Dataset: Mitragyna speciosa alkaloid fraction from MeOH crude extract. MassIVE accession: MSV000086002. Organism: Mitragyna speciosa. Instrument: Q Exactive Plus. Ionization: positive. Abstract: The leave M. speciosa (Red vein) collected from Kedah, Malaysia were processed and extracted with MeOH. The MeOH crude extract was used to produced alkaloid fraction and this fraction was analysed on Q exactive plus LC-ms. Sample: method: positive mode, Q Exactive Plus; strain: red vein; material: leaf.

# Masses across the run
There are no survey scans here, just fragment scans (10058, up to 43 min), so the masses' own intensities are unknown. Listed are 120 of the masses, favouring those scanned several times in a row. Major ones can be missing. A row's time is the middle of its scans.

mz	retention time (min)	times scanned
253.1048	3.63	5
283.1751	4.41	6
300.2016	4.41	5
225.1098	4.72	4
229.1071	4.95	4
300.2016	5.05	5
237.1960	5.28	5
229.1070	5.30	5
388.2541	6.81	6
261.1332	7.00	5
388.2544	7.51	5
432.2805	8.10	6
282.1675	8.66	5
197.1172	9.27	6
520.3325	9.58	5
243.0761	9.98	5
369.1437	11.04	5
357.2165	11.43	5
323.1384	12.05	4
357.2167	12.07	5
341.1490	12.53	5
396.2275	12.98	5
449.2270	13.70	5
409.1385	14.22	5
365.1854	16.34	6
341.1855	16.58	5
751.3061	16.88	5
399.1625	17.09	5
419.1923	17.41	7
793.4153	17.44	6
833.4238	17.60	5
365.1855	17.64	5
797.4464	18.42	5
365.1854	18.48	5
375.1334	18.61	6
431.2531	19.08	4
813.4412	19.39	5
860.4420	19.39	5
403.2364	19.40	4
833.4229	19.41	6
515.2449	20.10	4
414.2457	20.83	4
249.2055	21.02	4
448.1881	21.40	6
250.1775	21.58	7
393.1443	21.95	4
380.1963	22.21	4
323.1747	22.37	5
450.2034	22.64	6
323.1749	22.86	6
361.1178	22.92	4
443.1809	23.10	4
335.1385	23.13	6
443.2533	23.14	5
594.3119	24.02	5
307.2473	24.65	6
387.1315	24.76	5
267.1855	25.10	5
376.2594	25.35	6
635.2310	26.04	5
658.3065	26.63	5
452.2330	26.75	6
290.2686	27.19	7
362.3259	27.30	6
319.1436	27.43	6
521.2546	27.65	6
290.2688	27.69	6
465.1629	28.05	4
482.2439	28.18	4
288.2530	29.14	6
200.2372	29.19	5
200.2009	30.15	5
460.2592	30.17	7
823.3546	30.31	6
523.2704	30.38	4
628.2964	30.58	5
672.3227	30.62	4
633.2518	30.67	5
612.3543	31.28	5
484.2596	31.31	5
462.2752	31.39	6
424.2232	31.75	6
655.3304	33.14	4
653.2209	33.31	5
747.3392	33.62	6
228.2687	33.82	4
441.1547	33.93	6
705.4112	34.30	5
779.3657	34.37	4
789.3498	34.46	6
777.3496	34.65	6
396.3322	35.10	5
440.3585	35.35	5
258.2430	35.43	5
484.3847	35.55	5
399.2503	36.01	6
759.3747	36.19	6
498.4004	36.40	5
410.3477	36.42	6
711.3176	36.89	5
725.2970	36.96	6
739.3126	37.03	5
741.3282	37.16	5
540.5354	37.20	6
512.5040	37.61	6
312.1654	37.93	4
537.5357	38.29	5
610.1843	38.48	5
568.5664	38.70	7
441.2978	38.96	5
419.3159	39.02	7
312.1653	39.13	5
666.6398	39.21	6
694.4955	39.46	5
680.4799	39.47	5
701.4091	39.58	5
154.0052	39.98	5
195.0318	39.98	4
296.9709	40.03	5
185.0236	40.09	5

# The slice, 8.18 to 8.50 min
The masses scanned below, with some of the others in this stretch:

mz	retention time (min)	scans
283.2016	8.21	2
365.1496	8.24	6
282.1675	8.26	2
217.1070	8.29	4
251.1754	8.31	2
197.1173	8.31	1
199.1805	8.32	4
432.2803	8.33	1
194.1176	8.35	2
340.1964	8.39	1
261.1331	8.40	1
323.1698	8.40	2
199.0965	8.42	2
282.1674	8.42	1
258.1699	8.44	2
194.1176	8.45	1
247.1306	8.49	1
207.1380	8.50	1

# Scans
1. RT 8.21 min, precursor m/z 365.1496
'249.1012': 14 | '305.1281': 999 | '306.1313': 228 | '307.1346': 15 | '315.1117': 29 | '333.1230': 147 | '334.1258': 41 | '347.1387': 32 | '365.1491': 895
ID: Ion C21H21N2O4+, likely [M+H]+ of C21H20N2O4; structure open.
Chance of each structure for C21H20N2O4 [M+H]+: CCC(O)(C(=O)OC)c1cc2n(c(=O)c1C)Cc1cc3ccccc3nc1-2: 0.10; CCC1(O)c2cc3n(c(=O)c2COC1OC)Cc1cc2ccccc2nc1-3: 0.05; other: 0.85
Peak formulas, by exact mass: m/z 365.1491 C21H21N2O4+ precursor; m/z 333.1230 C20H17N2O3+ (loss of CH4O); m/z 305.1281 C19H17N2O2+ (loss of C2H4O2)

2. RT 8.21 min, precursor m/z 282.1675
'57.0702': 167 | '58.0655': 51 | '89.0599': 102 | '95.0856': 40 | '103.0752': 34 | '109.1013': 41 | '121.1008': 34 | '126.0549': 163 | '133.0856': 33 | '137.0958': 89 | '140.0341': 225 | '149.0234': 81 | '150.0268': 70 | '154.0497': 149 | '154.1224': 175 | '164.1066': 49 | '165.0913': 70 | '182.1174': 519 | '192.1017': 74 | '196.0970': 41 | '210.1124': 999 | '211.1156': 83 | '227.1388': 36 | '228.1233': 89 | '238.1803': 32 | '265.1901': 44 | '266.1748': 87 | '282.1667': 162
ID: By mass alone: 89.0599 C4H9O2+, 58.0655 C3H8N+, 57.0702 C4H9+.

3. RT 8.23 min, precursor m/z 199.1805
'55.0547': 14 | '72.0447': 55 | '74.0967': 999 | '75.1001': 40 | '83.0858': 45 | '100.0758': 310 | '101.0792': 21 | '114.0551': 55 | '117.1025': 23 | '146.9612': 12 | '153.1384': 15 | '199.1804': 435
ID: Ion C11H23N2O+, likely [M+H]+ of C11H22N2O; structure open.
Chance of each structure for C11H22N2O [M+H]+: 3-cyclohexyl-1,1-diethylurea, CCN(CC)C(=O)NC1CCCCC1: 0.20; other: 0.80
Peak formulas, by exact mass: m/z 199.1804 C11H23N2O+ precursor; m/z 100.0758 C5H10NO+ (loss of C6H13N); m/z 83.0858 C6H11+ (loss of C5H12N2O); m/z 74.0967 C4H12N+ (loss of C7H11NO); m/z 72.0447 C3H6NO+ (loss of C8H17N)

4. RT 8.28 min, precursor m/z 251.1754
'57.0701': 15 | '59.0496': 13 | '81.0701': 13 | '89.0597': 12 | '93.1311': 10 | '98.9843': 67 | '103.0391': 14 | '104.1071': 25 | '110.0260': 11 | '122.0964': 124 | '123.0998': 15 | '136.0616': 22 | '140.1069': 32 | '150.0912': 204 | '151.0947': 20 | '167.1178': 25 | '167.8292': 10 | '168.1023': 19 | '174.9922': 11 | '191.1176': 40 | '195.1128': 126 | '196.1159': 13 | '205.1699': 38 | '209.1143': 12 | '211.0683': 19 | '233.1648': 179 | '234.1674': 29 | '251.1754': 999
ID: Ion C14H23N2O2+, likely [M+H]+ of C14H22N2O2; structure open.
Peak formulas, by exact mass: m/z 251.1754 C14H23N2O2+ precursor; m/z 233.1648 C14H21N2O+ (loss of H2O); m/z 205.1699 C13H21N2+ (loss of CH2O2); m/z 195.1128 C10H15N2O2+ (loss of C4H8); m/z 191.1176 C11H15N2O+ (loss of C3H8O); m/z 168.1023 C9H14NO2+ (loss of C5H9N); m/z 167.1178 C9H15N2O+ (loss of C5H8O); m/z 150.0912 C9H12NO+ (loss of C5H11NO); m/z 140.1069 C8H14NO+ (loss of C6H9NO); m/z 122.0964 C8H12N+ (loss of C6H11NO2); m/z 104.1071 C5H14NO+ (loss of C9H9NO); m/z 81.0701 C6H9+ (loss of C8H14N2O2); m/z 59.0496 C3H7O+ (loss of C11H16N2O); m/z 57.0701 C4H9+ (loss of C10H14N2O2)

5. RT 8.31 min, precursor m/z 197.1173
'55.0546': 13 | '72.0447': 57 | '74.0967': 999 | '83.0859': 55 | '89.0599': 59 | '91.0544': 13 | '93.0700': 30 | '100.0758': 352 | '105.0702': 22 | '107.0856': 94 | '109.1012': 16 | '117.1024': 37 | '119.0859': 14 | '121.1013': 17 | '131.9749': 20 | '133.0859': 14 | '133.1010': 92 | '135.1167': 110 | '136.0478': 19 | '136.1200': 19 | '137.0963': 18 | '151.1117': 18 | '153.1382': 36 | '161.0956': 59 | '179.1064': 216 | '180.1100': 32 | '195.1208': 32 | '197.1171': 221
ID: The ion is C11H17O3+. Much of the strong signal is not assigned to this ion.

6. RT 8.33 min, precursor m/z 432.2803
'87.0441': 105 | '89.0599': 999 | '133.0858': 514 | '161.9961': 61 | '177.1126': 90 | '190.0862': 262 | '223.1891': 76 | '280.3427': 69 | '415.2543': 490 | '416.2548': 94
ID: The ion is C18H42NO10+.
Peak formulas, by exact mass: m/z 415.2543 C18H39O10+ (loss of NH3); m/z 190.0862 C11H12NO2+; m/z 177.1126 C8H17O4+; m/z 133.0858 C6H13O3+; m/z 89.0599 C4H9O2+; m/z 87.0441 C4H7O2+

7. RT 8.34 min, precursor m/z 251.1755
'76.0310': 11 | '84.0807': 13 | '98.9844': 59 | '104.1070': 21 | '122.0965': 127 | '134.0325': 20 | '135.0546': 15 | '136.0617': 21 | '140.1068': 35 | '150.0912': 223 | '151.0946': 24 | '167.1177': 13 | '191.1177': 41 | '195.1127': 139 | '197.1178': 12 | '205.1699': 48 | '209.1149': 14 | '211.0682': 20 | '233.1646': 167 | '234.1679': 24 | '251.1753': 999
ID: Ion C14H23N2O2+, likely [M+H]+ of C14H22N2O2; structure open.
Peak formulas, by exact mass: m/z 251.1753 C14H23N2O2+ precursor; m/z 233.1646 C14H21N2O+ (loss of H2O); m/z 205.1699 C13H21N2+ (loss of CH2O2); m/z 195.1127 C10H15N2O2+ (loss of C4H8); m/z 191.1177 C11H15N2O+ (loss of C3H8O); m/z 167.1177 C9H15N2O+ (loss of C5H8O); m/z 150.0912 C9H12NO+ (loss of C5H11NO); m/z 140.1068 C8H14NO+ (loss of C6H9NO); m/z 135.0546 C7H7N2O+ (loss of C7H16O); m/z 122.0965 C8H12N+ (loss of C6H11NO2); m/z 104.1070 C5H14NO+ (loss of C9H9NO); m/z 84.0807 C5H10N+ (loss of C9H13NO2)

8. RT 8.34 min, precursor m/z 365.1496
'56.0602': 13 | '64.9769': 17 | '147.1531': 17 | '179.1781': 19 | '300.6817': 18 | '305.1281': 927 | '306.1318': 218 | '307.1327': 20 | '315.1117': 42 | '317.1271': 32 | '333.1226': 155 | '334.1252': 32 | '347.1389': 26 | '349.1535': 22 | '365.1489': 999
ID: Ion C21H21N2O4+, likely [M+H]+ of C21H20N2O4; structure open.
Chance of each structure for C21H20N2O4 [M+H]+: CCC(O)(C(=O)OC)c1cc2n(c(=O)c1C)Cc1cc3ccccc3nc1-2: 0.10; CCC1(O)c2cc3n(c(=O)c2COC1OC)Cc1cc2ccccc2nc1-3: 0.05; other: 0.85
Peak formulas, by exact mass: m/z 365.1489 C21H21N2O4+ precursor; m/z 333.1226 C20H17N2O3+ (loss of CH4O); m/z 315.1117 C20H15N2O2+; m/z 305.1281 C19H17N2O2+ (loss of C2H4O2)

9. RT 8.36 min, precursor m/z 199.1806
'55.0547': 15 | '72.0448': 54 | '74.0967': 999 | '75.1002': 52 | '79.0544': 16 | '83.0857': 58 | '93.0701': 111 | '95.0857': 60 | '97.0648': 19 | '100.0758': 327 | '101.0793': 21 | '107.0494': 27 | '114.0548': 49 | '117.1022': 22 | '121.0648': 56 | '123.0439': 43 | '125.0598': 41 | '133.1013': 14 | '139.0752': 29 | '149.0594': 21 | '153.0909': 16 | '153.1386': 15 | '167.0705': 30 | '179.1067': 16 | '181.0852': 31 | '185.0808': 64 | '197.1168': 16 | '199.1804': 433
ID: Ion C11H23N2O+, likely [M+H]+ of C11H22N2O; structure open.
Chance of each structure for C11H22N2O [M+H]+: 3-cyclohexyl-1,1-diethylurea, CCN(CC)C(=O)NC1CCCCC1: 0.42; 3-(cyclopentylmethyl)-1,1-diethylurea, CCN(CC)C(=O)NCC1CCCC1: 0.06; other: 0.52
Peak formulas, by exact mass: m/z 199.1804 C11H23N2O+ precursor; m/z 100.0758 C5H10NO+ (loss of C6H13N); m/z 95.0857 C7H11+ (loss of C4H12N2O); m/z 93.0701 C7H9+; m/z 83.0857 C6H11+ (loss of C5H12N2O); m/z 74.0967 C4H12N+ (loss of C7H11NO); m/z 72.0448 C3H6NO+ (loss of C8H17N)

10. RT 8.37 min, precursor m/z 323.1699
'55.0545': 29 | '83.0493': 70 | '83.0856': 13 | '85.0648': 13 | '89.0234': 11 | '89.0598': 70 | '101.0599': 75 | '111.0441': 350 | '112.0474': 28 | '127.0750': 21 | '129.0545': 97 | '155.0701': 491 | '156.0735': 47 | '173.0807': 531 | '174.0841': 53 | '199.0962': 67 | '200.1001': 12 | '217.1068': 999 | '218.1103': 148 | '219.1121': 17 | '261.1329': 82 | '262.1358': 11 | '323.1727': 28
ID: The ion is C14H27O8+.
Peak formulas, by exact mass: m/z 323.1727 C14H27O8+ precursor; m/z 261.1329 C12H21O6+ (loss of C2H6O2); m/z 217.1068 C10H17O5+ (loss of C4H10O3); m/z 173.0807 C8H13O4+ (loss of C6H14O4); m/z 155.0701 C8H11O3+; m/z 129.0545 C6H9O3+ (loss of C8H18O5); m/z 111.0441 C6H7O2+; m/z 101.0599 C5H9O2+; m/z 89.0598 C4H9O2+; m/z 83.0493 C5H7O+

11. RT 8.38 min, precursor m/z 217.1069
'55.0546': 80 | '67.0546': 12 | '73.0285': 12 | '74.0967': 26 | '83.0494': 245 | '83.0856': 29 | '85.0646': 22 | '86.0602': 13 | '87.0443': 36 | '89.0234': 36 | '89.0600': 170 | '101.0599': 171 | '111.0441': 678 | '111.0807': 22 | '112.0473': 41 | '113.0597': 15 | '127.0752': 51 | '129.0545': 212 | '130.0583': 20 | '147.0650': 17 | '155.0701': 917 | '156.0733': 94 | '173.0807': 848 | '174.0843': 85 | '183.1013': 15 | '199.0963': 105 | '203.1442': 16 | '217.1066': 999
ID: The ion is C10H17O5+.
Peak formulas, by exact mass: m/z 217.1066 C10H17O5+ precursor; m/z 199.0963 C10H15O4+ (loss of H2O); m/z 173.0807 C8H13O4+ (loss of C2H4O); m/z 155.0701 C8H11O3+ (loss of C2H6O2); m/z 129.0545 C6H9O3+ (loss of C4H8O2); m/z 127.0752 C7H11O2+ (loss of C3H6O3); m/z 111.0441 C6H7O2+ (loss of C4H10O3); m/z 101.0599 C5H9O2+ (loss of C5H8O3); m/z 89.0600 C4H9O2+ (loss of C6H8O3); m/z 83.0494 C5H7O+ (loss of C5H10O4); m/z 55.0546 C4H7+ (loss of C6H10O5)

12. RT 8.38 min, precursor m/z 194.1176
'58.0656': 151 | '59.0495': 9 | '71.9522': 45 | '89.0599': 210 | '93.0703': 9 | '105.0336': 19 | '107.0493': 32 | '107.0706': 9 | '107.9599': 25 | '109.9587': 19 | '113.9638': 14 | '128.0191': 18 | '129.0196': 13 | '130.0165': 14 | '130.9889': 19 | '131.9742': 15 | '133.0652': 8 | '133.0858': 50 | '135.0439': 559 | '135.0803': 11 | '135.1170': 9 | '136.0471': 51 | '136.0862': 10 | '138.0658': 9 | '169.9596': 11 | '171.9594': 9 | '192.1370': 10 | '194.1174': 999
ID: The ion is C11H16NO2+.
Chance of each structure for C11H16NO2 [M]+: (4-carboxyphenyl)methyl-trimethylazanium, C[N+](C)(C)Cc1ccc(C(=O)O)cc1: 0.15; other: 0.85
Peak formulas, by exact mass: m/z 194.1174 C11H16NO2+ precursor; m/z 135.0439 C8H7O2+ (loss of C3H9N); m/z 107.0493 C7H7O+ (loss of C4H9NO); m/z 58.0656 C3H8N+ (loss of C8H8O2)

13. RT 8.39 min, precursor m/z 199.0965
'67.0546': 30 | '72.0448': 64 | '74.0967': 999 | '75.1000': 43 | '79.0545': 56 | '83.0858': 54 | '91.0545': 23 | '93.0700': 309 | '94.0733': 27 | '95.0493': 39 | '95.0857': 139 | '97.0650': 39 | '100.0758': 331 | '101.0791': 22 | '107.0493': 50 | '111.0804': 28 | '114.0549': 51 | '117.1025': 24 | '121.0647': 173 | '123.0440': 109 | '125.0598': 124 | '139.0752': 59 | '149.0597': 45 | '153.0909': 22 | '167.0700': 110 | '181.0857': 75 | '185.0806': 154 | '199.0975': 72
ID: Ion formula probably C10H15O4+.

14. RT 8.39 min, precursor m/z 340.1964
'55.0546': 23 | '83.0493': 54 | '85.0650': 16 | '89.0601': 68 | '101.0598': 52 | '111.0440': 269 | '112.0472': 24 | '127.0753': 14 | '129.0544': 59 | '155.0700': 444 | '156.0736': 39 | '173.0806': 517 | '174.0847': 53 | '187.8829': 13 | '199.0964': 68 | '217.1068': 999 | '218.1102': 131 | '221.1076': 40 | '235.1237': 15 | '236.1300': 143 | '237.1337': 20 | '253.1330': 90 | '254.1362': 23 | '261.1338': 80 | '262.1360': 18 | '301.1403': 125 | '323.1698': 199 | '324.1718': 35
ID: Ion C14H30NO8+, likely [M+NH4]+ of C14H26O8; structure open. Likely class: Fatty Acyls.
Chance of each structure for C14H26O8 [M+NH4]+: bis[2-(2-hydroxyethoxy)ethyl] hexanedioate, O=C(CCCCC(=O)OCCOCCO)OCCOCCO: 0.46; other: 0.54
Peak formulas, by exact mass: m/z 323.1698 C14H27O8+ (loss of NH3); m/z 261.1338 C12H21O6+; m/z 173.0806 C8H13O4+; m/z 155.0700 C8H11O3+; m/z 129.0544 C6H9O3+; m/z 111.0440 C6H7O2+; m/z 101.0598 C5H9O2+; m/z 89.0601 C4H9O2+; m/z 83.0493 C5H7O+

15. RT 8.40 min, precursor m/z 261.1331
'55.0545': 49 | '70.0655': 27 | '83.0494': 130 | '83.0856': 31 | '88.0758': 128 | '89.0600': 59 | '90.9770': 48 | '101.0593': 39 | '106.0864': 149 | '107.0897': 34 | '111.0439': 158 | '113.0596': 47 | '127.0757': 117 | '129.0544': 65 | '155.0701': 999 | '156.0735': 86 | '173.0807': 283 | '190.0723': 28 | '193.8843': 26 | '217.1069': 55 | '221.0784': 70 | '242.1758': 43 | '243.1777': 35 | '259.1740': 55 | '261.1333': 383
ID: Reads as magnesium adduct ion (MgC12H19N3O2+).

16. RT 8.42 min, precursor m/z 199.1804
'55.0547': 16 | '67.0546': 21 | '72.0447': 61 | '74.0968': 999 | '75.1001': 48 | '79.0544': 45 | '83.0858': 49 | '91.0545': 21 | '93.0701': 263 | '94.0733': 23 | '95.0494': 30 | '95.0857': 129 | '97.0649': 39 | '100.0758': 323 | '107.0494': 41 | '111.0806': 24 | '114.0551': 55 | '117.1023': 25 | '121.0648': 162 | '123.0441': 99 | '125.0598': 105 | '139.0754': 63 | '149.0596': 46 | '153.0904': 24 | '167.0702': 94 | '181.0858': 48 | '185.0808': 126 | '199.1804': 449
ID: Ion C11H23N2O+, likely [M+H]+ of C11H22N2O; structure open.
Chance of each structure for C11H22N2O [M+H]+: 3-cyclohexyl-1,1-diethylurea, CCN(CC)C(=O)NC1CCCCC1: 0.38; other: 0.62
Peak formulas, by exact mass: m/z 199.1804 C11H23N2O+ precursor; m/z 107.0494 C7H7O+; m/z 100.0758 C5H10NO+ (loss of C6H13N); m/z 95.0857 C7H11+ (loss of C4H12N2O); m/z 93.0701 C7H9+; m/z 83.0858 C6H11+ (loss of C5H12N2O); m/z 79.0544 C6H7+; m/z 74.0968 C4H12N+ (loss of C7H11NO); m/z 72.0447 C3H6NO+ (loss of C8H17N)

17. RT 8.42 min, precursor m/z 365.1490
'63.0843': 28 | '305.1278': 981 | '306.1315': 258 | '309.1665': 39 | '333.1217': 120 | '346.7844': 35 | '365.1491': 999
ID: Ion C21H21N2O4+, likely [M+H]+ of C21H20N2O4; structure open.
Chance of each structure for C21H20N2O4 [M+H]+: CCC(O)(C(=O)OC)c1cc2n(c(=O)c1C)Cc1cc3ccccc3nc1-2: 0.10; CCC1(O)c2cc3n(c(=O)c2COC1OC)Cc1cc2ccccc2nc1-3: 0.05; other: 0.85
Peak formulas, by exact mass: m/z 365.1491 C21H21N2O4+ precursor; m/z 333.1217 C20H17N2O3+ (loss of CH4O); m/z 305.1278 C19H17N2O2+ (loss of C2H4O2)

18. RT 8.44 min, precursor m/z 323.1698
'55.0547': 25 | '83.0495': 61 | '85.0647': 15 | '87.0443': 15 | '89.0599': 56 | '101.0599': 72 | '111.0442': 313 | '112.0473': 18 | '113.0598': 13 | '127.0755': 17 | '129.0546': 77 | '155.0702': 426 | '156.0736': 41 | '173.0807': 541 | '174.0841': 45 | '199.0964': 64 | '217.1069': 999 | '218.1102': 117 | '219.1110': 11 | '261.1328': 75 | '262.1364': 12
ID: Appears at about the same time as scan 14, and together they fit one molecule, C14H26O8, as [M+NH4]+ there and [M+H]+ here. The ion is then C14H27O8+.
Peak formulas, by exact mass: m/z 261.1328 C12H21O6+ (loss of C2H6O2); m/z 217.1069 C10H17O5+ (loss of C4H10O3); m/z 173.0807 C8H13O4+ (loss of C6H14O4); m/z 155.0702 C8H11O3+; m/z 129.0546 C6H9O3+ (loss of C8H18O5); m/z 111.0442 C6H7O2+; m/z 101.0599 C5H9O2+; m/z 89.0599 C4H9O2+; m/z 83.0495 C5H7O+

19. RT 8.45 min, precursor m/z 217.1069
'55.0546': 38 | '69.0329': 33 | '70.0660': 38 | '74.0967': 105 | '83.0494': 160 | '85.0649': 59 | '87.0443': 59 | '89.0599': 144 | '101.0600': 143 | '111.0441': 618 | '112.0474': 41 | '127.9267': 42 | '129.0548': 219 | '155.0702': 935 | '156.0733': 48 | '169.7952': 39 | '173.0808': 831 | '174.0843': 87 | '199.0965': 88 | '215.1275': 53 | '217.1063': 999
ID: The ion is C10H17O5+.
Peak formulas, by exact mass: m/z 217.1063 C10H17O5+ precursor; m/z 199.0965 C10H15O4+ (loss of H2O); m/z 173.0808 C8H13O4+ (loss of C2H4O); m/z 155.0702 C8H11O3+ (loss of C2H6O2); m/z 129.0548 C6H9O3+ (loss of C4H8O2); m/z 111.0441 C6H7O2+ (loss of C4H10O3); m/z 101.0600 C5H9O2+ (loss of C5H8O3); m/z 89.0599 C4H9O2+ (loss of C6H8O3); m/z 87.0443 C4H7O2+ (loss of C6H10O3); m/z 85.0649 C5H9O+ (loss of C5H8O4); m/z 83.0494 C5H7O+ (loss of C5H10O4); m/z 55.0546 C4H7+ (loss of C6H10O5)

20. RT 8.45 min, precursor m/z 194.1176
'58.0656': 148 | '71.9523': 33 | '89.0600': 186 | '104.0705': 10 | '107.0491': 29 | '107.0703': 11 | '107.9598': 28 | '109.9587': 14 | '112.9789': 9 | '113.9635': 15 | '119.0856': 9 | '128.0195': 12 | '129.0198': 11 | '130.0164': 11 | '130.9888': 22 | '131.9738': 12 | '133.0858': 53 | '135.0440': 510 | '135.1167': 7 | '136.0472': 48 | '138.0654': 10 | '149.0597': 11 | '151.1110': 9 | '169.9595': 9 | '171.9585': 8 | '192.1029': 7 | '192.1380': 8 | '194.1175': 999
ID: The ion is C11H16NO2+.
Chance of each structure for C11H16NO2 [M]+: (4-carboxyphenyl)methyl-trimethylazanium, C[N+](C)(C)Cc1ccc(C(=O)O)cc1: 0.15; other: 0.85
Peak formulas, by exact mass: m/z 194.1175 C11H16NO2+ precursor; m/z 135.0440 C8H7O2+ (loss of C3H9N); m/z 107.0491 C7H7O+ (loss of C4H9NO); m/z 58.0656 C3H8N+ (loss of C8H8O2)

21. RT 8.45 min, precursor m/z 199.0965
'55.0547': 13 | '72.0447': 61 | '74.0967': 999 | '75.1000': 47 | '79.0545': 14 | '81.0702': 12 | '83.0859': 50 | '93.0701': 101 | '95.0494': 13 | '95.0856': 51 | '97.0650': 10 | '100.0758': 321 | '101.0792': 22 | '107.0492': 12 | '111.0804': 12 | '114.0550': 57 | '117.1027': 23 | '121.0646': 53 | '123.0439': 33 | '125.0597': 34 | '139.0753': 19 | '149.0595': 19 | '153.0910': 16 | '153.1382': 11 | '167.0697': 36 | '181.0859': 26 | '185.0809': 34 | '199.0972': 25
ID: Ion formula probably C10H15O4+. Much of the strong signal is not assigned to this ion.

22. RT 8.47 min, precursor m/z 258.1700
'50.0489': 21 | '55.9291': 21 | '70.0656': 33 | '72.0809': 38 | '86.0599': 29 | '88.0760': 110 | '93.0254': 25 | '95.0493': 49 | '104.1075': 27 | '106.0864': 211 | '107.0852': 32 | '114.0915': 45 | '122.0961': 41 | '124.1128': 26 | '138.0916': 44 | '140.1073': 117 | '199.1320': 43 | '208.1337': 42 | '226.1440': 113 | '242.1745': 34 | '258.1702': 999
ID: Ion formula probably C13H24NO4+.
Peak formulas, by exact mass: m/z 258.1702 C13H24NO4+ precursor; m/z 226.1440 C12H20NO3+ (loss of CH4O); m/z 208.1337 C12H18NO2+; m/z 199.1320 C11H19O3+ (loss of C2H5NO); m/z 140.1073 C8H14NO+ (loss of C5H10O3); m/z 138.0916 C8H12NO+ (loss of C5H12O3); m/z 124.1128 C8H14N+ (loss of C5H10O4); m/z 122.0961 C8H12N+ (loss of C5H12O4); m/z 114.0915 C6H12NO+ (loss of C7H12O3); m/z 107.0852 C8H11+ (loss of C5H13NO4); m/z 106.0864 C4H12NO2+ (loss of C9H12O2); m/z 104.1075 C5H14NO+ (loss of C8H10O3); m/z 95.0493 C6H7O+ (loss of C7H17NO3); m/z 88.0760 C4H10NO+ (loss of C9H14O3); m/z 86.0599 C4H8NO+ (loss of C9H16O3); m/z 72.0809 C4H10N+ (loss of C9H14O4); m/z 70.0656 C4H8N+ (loss of C9H16O4)

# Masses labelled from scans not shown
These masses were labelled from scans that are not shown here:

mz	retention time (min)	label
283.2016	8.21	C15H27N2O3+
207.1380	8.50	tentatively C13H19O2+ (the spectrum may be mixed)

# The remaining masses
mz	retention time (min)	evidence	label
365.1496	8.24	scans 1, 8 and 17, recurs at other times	probably C21H20N2O4 [M+H]+ (perhaps background, or a peak's tail)
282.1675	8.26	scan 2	unknown
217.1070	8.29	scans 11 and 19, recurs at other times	C10H17O5+ (perhaps background, or a peak's tail)
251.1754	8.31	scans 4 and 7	probably C14H22N2O2 [M+H]+
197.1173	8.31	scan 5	probably C11H17O3+ (the spectrum may be mixed)
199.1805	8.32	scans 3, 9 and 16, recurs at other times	probably C11H22N2O [M+H]+ (perhaps background, or a peak's tail)
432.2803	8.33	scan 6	C18H42NO10+
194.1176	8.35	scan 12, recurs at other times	C11H16NO2+ (perhaps background, or a peak's tail)
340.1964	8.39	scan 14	probably C14H26O8 [M+NH4]+
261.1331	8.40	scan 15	probably a magnesium adduct ion
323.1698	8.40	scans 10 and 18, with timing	probably [M+H]+ of the molecule that gives 340.1964 (C14H26O8)
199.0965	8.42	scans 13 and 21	tentatively C10H15O4+
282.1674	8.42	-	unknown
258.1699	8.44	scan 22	tentatively C13H24NO4+
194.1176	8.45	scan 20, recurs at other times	C11H16NO2+ (perhaps background, or a peak's tail)
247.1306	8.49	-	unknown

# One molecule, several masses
- At 8.39 min, 2 masses probably come from one molecule, C14H26O8: 340.1964 [M+NH4]+ and 323.1698 [M+H]+.